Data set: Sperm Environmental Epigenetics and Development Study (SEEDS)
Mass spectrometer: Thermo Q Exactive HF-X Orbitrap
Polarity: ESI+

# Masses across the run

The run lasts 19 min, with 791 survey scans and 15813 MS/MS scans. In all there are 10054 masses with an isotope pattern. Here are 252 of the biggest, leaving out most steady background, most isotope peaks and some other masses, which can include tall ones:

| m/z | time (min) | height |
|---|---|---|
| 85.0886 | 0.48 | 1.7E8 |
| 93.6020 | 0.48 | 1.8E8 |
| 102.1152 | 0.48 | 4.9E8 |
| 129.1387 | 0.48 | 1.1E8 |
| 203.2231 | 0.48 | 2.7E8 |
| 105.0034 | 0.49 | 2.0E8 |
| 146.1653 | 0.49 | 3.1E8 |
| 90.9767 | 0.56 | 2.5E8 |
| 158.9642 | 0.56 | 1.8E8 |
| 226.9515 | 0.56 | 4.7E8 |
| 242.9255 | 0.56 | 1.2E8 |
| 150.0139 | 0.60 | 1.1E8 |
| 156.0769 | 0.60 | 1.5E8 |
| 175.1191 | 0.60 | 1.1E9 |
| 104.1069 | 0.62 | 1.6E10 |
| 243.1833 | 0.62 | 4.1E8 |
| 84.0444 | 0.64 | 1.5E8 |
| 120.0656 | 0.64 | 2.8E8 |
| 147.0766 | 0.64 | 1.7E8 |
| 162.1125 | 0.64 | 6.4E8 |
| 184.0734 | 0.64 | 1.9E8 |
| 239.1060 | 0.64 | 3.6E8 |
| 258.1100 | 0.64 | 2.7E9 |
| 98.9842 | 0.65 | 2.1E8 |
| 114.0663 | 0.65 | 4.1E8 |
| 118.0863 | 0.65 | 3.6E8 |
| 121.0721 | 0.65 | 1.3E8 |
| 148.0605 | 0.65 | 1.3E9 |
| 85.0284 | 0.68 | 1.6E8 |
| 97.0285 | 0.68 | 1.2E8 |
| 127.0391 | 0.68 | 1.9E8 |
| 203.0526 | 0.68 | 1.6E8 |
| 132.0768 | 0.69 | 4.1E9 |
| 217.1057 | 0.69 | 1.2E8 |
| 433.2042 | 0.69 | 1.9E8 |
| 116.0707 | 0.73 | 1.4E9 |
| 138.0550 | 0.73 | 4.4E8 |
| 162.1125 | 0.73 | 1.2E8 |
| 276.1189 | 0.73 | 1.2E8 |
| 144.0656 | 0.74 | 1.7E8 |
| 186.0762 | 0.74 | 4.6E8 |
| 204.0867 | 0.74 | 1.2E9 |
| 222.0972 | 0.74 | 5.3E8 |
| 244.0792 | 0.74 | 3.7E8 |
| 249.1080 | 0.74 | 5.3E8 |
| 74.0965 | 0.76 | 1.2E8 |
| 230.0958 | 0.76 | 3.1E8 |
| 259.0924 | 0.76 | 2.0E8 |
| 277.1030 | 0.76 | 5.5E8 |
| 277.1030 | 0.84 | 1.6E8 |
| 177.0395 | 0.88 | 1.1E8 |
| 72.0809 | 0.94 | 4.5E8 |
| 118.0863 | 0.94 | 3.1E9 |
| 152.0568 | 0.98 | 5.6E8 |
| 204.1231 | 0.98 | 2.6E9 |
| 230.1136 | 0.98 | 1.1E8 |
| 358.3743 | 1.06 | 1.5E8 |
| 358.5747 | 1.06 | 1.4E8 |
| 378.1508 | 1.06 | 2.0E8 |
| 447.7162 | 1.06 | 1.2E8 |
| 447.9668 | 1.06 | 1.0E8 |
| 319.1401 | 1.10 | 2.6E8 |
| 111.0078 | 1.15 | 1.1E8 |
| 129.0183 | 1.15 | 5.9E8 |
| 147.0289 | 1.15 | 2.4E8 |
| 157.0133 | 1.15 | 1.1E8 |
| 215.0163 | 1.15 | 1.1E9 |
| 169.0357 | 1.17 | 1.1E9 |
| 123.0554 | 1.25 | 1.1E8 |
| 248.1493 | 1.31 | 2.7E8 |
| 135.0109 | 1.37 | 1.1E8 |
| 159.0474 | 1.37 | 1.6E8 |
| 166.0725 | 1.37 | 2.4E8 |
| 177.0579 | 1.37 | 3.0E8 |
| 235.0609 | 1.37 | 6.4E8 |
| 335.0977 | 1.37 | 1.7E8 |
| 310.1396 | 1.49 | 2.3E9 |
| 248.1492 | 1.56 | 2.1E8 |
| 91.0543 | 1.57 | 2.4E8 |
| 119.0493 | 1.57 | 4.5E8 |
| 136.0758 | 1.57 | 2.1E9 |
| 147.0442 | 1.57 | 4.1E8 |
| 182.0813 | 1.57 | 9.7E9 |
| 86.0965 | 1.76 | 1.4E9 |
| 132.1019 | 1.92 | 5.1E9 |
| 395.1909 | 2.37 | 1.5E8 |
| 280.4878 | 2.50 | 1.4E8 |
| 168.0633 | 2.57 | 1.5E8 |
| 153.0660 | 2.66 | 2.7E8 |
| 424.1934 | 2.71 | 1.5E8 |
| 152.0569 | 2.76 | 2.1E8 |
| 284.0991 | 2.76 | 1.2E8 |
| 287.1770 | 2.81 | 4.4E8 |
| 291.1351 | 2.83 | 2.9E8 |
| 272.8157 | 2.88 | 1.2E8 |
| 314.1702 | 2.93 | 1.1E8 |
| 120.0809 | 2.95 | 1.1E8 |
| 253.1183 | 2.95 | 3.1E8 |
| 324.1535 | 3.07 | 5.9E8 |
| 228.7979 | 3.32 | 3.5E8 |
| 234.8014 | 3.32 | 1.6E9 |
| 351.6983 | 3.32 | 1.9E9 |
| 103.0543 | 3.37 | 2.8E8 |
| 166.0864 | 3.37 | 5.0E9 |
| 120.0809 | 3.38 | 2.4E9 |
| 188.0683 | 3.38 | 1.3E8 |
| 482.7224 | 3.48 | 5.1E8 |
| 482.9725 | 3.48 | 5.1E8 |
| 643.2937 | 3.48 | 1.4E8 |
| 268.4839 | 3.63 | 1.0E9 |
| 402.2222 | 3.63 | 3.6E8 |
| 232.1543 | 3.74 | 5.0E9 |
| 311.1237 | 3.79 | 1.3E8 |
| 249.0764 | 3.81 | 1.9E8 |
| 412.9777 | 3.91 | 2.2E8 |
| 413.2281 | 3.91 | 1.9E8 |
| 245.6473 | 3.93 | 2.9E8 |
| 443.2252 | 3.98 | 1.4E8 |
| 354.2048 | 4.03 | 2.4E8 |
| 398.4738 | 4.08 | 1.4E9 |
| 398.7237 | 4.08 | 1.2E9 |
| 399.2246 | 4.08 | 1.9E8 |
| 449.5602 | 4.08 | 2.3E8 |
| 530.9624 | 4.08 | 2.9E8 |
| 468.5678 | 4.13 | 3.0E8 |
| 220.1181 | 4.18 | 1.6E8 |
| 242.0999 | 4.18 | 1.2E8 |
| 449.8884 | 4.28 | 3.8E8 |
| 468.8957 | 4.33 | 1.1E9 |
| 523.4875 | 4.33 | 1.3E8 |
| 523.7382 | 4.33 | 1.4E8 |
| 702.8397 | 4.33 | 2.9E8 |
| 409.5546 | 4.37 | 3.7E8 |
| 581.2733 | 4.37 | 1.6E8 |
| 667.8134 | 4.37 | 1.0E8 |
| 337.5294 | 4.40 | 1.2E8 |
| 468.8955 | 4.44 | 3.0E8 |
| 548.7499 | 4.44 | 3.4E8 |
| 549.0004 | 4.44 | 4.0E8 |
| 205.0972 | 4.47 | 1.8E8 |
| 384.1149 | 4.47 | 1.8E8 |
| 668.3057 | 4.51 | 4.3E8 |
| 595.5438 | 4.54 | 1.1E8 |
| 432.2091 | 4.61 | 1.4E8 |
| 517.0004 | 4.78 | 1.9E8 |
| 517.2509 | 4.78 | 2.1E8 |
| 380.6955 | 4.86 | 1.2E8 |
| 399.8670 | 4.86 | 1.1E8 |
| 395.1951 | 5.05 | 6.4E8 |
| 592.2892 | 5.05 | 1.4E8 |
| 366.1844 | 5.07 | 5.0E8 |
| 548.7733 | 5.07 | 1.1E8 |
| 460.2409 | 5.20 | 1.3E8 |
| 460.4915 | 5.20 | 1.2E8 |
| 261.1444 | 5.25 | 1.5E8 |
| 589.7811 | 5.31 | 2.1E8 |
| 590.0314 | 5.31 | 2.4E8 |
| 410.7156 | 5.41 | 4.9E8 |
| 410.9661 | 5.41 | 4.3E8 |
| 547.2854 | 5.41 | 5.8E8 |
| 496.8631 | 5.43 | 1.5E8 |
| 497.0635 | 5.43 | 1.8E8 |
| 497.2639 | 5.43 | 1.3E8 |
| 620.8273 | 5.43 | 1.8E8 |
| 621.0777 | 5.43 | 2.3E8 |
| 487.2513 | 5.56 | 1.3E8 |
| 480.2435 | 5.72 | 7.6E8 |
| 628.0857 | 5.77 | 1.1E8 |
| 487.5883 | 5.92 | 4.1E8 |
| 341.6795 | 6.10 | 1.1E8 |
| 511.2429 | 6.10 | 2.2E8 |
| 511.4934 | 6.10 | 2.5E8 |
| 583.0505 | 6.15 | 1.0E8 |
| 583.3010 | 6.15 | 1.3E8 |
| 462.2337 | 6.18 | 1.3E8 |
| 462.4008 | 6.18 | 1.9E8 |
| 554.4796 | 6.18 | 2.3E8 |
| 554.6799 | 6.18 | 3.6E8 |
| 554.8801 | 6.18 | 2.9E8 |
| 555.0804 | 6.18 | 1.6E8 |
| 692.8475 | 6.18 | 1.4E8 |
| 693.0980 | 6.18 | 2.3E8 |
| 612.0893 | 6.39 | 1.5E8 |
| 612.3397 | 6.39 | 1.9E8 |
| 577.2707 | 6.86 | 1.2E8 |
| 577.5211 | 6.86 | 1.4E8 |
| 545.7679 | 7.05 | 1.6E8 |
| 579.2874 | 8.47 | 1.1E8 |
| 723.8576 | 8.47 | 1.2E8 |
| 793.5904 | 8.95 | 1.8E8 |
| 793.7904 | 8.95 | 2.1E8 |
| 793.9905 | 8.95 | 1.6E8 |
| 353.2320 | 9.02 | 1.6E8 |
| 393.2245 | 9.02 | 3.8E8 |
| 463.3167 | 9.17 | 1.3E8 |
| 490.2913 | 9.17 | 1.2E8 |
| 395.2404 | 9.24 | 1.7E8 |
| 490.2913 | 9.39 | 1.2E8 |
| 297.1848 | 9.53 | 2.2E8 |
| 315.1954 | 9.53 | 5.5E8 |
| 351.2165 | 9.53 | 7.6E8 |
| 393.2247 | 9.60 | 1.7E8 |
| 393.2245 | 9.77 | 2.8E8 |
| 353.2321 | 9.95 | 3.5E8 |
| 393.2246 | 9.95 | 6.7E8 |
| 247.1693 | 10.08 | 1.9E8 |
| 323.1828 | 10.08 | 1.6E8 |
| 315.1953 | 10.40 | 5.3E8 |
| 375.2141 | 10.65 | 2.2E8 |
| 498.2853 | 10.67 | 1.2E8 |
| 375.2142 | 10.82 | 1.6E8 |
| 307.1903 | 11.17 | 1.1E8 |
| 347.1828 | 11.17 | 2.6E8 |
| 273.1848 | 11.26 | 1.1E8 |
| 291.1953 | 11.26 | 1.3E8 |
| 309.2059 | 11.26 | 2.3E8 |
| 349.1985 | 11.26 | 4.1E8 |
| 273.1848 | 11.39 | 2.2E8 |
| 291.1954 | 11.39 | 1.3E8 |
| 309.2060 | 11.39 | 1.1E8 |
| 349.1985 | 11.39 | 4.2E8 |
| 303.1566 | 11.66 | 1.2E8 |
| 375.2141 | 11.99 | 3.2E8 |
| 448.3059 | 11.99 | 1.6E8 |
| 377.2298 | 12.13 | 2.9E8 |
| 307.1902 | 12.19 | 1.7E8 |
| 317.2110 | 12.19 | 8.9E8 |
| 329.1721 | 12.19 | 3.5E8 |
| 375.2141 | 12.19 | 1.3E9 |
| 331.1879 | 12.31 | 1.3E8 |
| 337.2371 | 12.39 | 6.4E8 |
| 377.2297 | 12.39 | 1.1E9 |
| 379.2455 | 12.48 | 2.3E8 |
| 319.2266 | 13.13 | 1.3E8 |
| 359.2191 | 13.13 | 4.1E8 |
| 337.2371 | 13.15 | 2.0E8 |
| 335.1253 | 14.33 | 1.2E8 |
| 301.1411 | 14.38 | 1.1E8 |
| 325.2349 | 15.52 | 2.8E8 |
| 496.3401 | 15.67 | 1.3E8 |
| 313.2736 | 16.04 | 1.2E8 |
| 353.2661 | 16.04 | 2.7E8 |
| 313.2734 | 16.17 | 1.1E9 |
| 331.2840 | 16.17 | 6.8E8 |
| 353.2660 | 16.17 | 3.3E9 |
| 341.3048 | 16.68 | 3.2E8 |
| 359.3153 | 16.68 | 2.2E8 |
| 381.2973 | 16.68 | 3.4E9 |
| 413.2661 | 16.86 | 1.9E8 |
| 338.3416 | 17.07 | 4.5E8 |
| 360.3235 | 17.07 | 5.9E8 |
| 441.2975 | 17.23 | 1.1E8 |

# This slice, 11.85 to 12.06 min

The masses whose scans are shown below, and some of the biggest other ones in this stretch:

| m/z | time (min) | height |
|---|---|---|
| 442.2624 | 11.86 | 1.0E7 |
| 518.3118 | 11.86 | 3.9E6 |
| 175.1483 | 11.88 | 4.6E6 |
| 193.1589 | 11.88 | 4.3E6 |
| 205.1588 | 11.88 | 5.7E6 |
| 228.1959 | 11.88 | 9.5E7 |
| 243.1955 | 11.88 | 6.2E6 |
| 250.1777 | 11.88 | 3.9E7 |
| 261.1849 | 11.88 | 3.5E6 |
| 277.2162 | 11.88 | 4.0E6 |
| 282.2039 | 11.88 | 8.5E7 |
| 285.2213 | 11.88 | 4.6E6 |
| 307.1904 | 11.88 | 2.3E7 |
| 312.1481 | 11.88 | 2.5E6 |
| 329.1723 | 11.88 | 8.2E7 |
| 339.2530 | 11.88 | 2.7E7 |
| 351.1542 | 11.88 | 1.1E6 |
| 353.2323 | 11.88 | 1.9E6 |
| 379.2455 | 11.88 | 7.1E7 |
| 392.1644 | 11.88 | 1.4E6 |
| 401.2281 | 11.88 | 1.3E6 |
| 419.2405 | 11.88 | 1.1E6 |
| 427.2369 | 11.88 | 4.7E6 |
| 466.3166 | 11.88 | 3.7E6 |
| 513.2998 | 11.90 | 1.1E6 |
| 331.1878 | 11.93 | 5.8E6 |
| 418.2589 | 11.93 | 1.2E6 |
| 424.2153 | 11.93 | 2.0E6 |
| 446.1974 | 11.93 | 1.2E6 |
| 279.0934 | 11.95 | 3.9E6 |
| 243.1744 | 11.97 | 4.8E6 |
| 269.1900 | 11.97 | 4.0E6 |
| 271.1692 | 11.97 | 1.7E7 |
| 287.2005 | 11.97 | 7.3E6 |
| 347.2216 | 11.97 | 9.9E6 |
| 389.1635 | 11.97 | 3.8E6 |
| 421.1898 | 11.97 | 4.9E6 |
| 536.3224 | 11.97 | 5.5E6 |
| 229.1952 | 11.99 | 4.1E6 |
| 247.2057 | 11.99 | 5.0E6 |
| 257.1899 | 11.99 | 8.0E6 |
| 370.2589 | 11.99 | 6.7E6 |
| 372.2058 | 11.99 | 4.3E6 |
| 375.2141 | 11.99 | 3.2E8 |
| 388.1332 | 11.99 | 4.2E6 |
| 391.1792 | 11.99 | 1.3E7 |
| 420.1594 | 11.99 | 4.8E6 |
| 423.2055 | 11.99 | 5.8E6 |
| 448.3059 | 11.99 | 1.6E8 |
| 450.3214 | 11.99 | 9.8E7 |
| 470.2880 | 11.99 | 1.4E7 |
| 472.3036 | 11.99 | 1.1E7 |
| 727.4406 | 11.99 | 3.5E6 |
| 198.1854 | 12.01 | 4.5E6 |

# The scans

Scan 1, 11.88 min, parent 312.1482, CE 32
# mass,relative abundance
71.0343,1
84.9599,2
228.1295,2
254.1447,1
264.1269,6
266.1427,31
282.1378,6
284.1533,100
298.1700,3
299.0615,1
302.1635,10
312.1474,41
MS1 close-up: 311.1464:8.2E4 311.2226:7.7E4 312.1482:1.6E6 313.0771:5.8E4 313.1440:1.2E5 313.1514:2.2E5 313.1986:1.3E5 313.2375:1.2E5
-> Reads as calcium adduct ion (CaC14H26NO4+).

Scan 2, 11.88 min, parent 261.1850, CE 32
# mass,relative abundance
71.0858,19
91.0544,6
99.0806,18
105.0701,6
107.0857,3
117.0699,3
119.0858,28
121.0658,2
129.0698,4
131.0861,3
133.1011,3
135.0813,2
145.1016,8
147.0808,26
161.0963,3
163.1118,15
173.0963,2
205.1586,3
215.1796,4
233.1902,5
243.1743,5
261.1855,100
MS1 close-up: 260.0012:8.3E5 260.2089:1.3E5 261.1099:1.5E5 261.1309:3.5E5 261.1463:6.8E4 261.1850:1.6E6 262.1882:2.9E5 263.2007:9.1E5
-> Composition C17H25O2+; not identified further.

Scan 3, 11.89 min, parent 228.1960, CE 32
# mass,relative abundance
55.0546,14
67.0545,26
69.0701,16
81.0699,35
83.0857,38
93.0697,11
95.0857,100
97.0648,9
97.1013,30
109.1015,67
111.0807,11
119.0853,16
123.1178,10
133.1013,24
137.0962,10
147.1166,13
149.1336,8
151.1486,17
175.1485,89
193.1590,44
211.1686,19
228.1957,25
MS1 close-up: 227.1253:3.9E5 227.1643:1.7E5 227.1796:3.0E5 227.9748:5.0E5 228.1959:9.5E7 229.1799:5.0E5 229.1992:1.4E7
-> Composition C13H26NO2+; not identified further. Likely class: Fatty Acyls.

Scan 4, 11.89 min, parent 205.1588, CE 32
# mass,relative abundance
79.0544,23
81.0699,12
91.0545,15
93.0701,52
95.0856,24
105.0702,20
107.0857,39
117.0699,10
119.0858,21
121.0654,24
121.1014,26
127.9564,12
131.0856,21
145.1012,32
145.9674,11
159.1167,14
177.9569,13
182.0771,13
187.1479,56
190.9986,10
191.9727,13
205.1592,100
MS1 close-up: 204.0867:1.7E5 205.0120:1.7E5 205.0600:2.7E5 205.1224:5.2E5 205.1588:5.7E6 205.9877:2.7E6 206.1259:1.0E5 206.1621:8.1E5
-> Precursor loses H2O to 187.1479, C2H6O to 159.1167. Tentatively the lipid FA 14:3 (C14H22O2, [M+H-H2O]+).

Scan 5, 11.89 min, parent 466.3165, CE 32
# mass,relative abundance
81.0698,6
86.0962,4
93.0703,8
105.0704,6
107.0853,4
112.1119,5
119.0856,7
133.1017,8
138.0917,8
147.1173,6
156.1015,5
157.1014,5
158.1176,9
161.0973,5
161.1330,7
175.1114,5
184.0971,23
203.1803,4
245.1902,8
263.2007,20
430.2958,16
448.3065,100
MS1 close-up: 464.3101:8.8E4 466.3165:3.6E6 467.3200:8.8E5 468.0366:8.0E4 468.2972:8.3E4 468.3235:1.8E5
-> Composition C26H44NO6+; not identified further.

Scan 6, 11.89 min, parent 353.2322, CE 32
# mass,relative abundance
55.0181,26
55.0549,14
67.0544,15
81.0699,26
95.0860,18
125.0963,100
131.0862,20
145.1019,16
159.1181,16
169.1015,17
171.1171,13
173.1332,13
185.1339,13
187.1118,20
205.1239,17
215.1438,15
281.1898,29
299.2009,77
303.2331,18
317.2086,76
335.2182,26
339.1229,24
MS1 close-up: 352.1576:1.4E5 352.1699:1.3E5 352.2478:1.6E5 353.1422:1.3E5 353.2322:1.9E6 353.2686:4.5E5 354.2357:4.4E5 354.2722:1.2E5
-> Precursor loses 3 H2O to 299.2009. Low-mass fragments fit 131.0862 C10H11+, 125.0963 C8H13O+, 95.0860 C7H11+, 81.0699 C6H9+, 55.0181 C3H3O+.

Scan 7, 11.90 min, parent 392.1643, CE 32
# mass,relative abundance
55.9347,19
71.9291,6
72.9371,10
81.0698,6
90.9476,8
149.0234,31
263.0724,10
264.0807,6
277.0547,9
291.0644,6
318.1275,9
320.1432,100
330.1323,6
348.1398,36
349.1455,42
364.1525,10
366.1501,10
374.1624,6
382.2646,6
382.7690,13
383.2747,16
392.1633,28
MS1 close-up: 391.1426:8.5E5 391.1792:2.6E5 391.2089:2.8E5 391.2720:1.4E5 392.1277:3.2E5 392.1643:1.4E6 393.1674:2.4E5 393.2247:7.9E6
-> Low-mass fragments fit 81.0698 C6H9+. Formula candidates: C27H22NO2+, score 0.54.

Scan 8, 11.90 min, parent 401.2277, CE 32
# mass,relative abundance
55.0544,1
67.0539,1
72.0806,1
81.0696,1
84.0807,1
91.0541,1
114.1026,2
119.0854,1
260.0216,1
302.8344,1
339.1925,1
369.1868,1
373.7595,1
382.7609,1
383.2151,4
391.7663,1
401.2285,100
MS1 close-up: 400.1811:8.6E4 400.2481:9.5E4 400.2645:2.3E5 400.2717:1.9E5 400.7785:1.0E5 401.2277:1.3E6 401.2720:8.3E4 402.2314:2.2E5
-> Low-mass fragments fit 119.0854 C9H11+, 114.1026 C5H12N3+, 84.0807 C5H10N+, 81.0696 C6H9+, 55.0544 C4H7+.

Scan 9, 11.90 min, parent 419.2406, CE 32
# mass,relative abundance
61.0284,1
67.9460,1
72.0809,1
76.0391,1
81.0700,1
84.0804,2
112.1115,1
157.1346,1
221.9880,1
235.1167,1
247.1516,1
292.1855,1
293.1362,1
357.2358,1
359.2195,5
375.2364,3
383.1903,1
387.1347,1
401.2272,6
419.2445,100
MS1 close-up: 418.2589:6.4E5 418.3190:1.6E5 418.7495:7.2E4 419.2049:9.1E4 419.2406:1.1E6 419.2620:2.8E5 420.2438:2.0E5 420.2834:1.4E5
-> Precursor loses C2H4O2 to 359.2195. Low-mass fragments fit 84.0804 C5H10N+, 81.0700 C6H9+, 76.0391 C2H6NO2+, 72.0809 C4H10N+, 61.0284 C2H5O2+.

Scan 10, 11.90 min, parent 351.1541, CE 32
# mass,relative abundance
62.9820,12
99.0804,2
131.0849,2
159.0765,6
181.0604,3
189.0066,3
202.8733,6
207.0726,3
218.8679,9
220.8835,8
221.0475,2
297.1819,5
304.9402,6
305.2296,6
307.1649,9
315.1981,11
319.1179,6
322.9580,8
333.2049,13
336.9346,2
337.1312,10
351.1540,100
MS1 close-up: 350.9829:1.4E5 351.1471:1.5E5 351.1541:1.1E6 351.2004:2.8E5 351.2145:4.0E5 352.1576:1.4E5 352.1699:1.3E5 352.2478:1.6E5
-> Precursor loses CO2 to 307.1649. Low-mass fragments fit 159.0765 C6H11N2O3+, 99.0804 C6H11O+.

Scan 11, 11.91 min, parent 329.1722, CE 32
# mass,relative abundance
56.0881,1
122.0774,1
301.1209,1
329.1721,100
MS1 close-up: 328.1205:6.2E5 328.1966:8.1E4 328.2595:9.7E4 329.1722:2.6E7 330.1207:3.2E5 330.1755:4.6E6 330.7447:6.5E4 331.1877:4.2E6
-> Tentative composition C18H26NaO4+. This scan alone may not settle the call.

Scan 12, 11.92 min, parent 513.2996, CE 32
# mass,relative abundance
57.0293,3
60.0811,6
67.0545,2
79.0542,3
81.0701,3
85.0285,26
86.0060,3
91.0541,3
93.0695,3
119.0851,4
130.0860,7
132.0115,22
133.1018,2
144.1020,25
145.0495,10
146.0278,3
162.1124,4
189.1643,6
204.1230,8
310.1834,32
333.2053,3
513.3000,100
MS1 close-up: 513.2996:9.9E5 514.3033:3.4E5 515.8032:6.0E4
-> Low-mass fragments fit 162.1124 C7H16NO3+, 144.1020 C7H14NO2+, 130.0860 C6H12NO2+, 85.0285 C4H5O2+, 60.0811 C3H10N+. Formula candidates: C26H45N2O6S+, score 0.58.

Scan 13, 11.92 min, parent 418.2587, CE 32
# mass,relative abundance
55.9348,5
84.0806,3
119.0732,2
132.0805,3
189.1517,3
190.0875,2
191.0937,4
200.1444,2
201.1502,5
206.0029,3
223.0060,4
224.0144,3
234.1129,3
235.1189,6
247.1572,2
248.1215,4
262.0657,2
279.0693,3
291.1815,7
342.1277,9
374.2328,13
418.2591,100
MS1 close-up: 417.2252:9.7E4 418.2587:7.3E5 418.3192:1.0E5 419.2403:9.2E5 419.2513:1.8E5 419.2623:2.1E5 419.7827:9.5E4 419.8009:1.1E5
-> Low-mass fragments fit 132.0805 C9H10N+, 84.0806 C5H10N+.

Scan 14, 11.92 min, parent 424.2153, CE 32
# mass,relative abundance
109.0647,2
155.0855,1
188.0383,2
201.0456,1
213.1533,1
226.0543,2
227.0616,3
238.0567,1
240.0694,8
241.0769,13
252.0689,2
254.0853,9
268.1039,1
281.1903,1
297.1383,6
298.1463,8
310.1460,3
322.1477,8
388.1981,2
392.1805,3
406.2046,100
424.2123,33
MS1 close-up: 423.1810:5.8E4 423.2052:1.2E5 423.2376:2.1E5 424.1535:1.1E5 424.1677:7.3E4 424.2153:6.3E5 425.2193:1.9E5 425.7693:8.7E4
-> Precursor loses H2O to 406.2046. Formula candidates: C24H31N3O2P+, score 0.19.

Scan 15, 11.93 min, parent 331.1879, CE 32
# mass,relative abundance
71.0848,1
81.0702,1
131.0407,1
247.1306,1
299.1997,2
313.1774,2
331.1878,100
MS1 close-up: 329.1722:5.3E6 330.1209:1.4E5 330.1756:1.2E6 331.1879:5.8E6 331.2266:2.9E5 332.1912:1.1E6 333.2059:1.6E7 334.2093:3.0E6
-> Precursor loses H2O to 313.1774. Tentative composition C18H28NaO4+.

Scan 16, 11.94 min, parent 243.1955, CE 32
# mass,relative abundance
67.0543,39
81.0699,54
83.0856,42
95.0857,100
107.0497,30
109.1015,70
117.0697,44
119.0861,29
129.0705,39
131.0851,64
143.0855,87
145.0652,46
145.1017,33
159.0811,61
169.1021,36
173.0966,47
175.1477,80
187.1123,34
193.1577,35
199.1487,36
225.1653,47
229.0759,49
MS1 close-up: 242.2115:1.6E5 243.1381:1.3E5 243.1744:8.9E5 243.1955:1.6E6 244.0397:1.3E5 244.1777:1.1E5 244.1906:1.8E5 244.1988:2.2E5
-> Tentative composition C14H27O3+.

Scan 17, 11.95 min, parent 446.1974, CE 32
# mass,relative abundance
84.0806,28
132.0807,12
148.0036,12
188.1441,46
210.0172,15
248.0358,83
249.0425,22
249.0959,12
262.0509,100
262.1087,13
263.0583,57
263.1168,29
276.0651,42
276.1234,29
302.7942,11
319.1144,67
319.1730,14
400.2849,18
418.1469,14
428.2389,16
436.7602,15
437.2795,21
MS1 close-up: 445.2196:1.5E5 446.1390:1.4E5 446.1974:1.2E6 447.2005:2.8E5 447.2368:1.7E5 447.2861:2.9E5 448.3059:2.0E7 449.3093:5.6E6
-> Low-mass fragments fit 132.0807 C9H10N+, 84.0806 C5H10N+.

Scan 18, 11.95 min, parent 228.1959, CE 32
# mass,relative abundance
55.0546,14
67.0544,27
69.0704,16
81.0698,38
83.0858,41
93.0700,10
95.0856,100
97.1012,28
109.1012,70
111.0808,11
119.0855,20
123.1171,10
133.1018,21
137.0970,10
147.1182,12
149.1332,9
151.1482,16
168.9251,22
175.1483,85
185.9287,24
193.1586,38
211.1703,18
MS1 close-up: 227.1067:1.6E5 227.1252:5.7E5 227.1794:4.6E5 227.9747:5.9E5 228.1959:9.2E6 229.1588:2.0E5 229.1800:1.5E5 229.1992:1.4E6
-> Composition C13H26NO2+; not identified further.

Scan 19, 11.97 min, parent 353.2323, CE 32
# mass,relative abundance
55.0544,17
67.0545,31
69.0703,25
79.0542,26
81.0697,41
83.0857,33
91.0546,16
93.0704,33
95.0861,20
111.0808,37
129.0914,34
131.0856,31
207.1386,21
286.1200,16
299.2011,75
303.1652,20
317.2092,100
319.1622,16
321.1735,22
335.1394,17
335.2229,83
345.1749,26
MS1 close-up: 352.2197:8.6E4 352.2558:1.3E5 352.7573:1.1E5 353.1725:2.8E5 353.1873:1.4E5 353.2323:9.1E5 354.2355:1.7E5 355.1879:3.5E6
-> Precursor loses H2O to 335.2229, 3 H2O to 299.2011. Composition C20H33O5+; not identified further.

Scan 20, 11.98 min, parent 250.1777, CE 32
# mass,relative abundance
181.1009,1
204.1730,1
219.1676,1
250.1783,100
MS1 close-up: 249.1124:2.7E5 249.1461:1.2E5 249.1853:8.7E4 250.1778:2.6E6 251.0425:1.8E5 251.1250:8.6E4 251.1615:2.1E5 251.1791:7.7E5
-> Precursor loses CH2O2 to 204.1730. Composition C13H25NNaO2+; not identified further. Another ion of the same compound would help confirm this.

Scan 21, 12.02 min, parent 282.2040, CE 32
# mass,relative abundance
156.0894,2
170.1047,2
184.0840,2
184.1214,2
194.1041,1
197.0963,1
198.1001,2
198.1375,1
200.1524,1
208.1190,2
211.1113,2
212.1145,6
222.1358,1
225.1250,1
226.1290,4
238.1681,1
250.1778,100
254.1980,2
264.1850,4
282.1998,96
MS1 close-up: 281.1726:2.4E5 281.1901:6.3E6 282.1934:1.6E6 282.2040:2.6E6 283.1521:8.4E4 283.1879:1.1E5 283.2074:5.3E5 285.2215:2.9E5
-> Precursor loses CH4O to 250.1778.

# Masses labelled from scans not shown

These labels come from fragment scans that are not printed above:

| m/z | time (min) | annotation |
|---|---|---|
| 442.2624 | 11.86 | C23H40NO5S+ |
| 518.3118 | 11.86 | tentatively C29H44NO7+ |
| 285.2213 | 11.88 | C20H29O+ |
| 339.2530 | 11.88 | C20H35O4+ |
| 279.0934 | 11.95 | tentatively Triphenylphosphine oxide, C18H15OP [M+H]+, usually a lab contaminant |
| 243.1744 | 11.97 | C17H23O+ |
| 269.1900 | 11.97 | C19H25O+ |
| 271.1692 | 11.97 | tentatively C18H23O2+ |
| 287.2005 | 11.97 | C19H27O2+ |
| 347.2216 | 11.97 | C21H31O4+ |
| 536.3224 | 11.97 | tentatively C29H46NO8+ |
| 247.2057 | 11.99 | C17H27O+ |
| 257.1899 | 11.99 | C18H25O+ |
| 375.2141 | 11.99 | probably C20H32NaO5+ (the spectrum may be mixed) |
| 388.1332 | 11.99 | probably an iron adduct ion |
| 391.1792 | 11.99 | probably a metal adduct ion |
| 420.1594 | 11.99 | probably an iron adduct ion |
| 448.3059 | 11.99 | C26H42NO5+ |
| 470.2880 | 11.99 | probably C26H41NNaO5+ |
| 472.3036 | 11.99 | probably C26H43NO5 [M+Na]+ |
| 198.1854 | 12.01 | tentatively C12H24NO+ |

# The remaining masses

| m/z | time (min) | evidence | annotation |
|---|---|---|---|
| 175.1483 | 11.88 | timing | probably [M+H-2H2O]+ of the molecule that gives 228.1959 (C13H22O2) |
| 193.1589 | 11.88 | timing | probably [M+H-H2O]+ of the molecule that gives 228.1959 (C13H22O2) |
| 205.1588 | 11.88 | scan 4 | tentatively FA 14:3, C14H22O2 [M+H-H2O]+ |
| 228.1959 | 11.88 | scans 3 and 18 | C13H26NO2+, which with 193.1589 and 175.1483 fits [M+NH4]+ of C13H22O2 |
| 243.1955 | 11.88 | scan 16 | tentatively C14H27O3+ |
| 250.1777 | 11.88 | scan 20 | probably C13H25NNaO2+ |
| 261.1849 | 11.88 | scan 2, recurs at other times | C17H25O2+ (perhaps background, or a peak's tail) |
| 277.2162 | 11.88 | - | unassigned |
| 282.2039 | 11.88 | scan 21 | unassigned |
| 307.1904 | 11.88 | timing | probably [M+H]+ of the molecule that gives 329.1723 (tentatively C18H26O4) |
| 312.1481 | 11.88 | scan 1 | probably a calcium adduct ion |
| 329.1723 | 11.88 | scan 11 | tentatively C18H26NaO4+, which with 307.1904 and 351.1542 fits [M+Na]+ of C18H26O4 |
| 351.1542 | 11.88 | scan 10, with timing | probably [M+2Na-H]+ of the molecule that gives 329.1723 (tentatively C18H26O4) |
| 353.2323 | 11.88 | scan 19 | C20H33O5+ |
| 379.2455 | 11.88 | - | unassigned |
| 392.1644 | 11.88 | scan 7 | unassigned |
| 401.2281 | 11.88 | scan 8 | unassigned |
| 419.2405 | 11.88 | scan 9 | unassigned |
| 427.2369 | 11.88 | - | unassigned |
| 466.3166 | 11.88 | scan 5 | C26H44NO6+ |
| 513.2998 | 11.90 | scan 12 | unassigned |
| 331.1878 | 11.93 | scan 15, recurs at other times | tentatively C18H28NaO4+ (perhaps background, or a peak's tail) |
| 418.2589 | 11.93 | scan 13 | unassigned |
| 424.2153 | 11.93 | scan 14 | unassigned |
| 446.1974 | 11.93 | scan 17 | unassigned |
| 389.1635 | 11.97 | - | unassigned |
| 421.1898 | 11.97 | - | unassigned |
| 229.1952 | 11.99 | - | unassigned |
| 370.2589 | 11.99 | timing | probably [M+NH4]+ of the molecule that gives 375.2141 (C20H32O5) |
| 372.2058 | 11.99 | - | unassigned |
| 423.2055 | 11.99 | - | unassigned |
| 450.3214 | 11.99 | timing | probably [M+H]+ of the molecule that gives 472.3036 (C26H43NO5) |
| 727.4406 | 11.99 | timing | probably [2M+Na]+ of the molecule that gives 375.2141 (C20H32O5) |

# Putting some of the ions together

- At 11.88 min, 3 masses probably come from one molecule, C13H22O2: 228.1959 [M+NH4]+, 193.1589 [M+H-H2O]+ and 175.1483 [M+H-2H2O]+.
- At 11.88 min, 3 masses probably come from one molecule, C18H26O4: 329.1723 [M+Na]+, 307.1904 [M+H]+ and 351.1542 [M+2Na-H]+.
- At 11.99 min, 2 masses probably come from one molecule, C26H43NO5: 472.3036 [M+Na]+ and 450.3214 [M+H]+.
- At 11.99 min, 3 masses probably come from one molecule, C20H32O5: 375.2141 [M+Na]+, 370.2589 [M+NH4]+ and 727.4406 [2M+Na]+.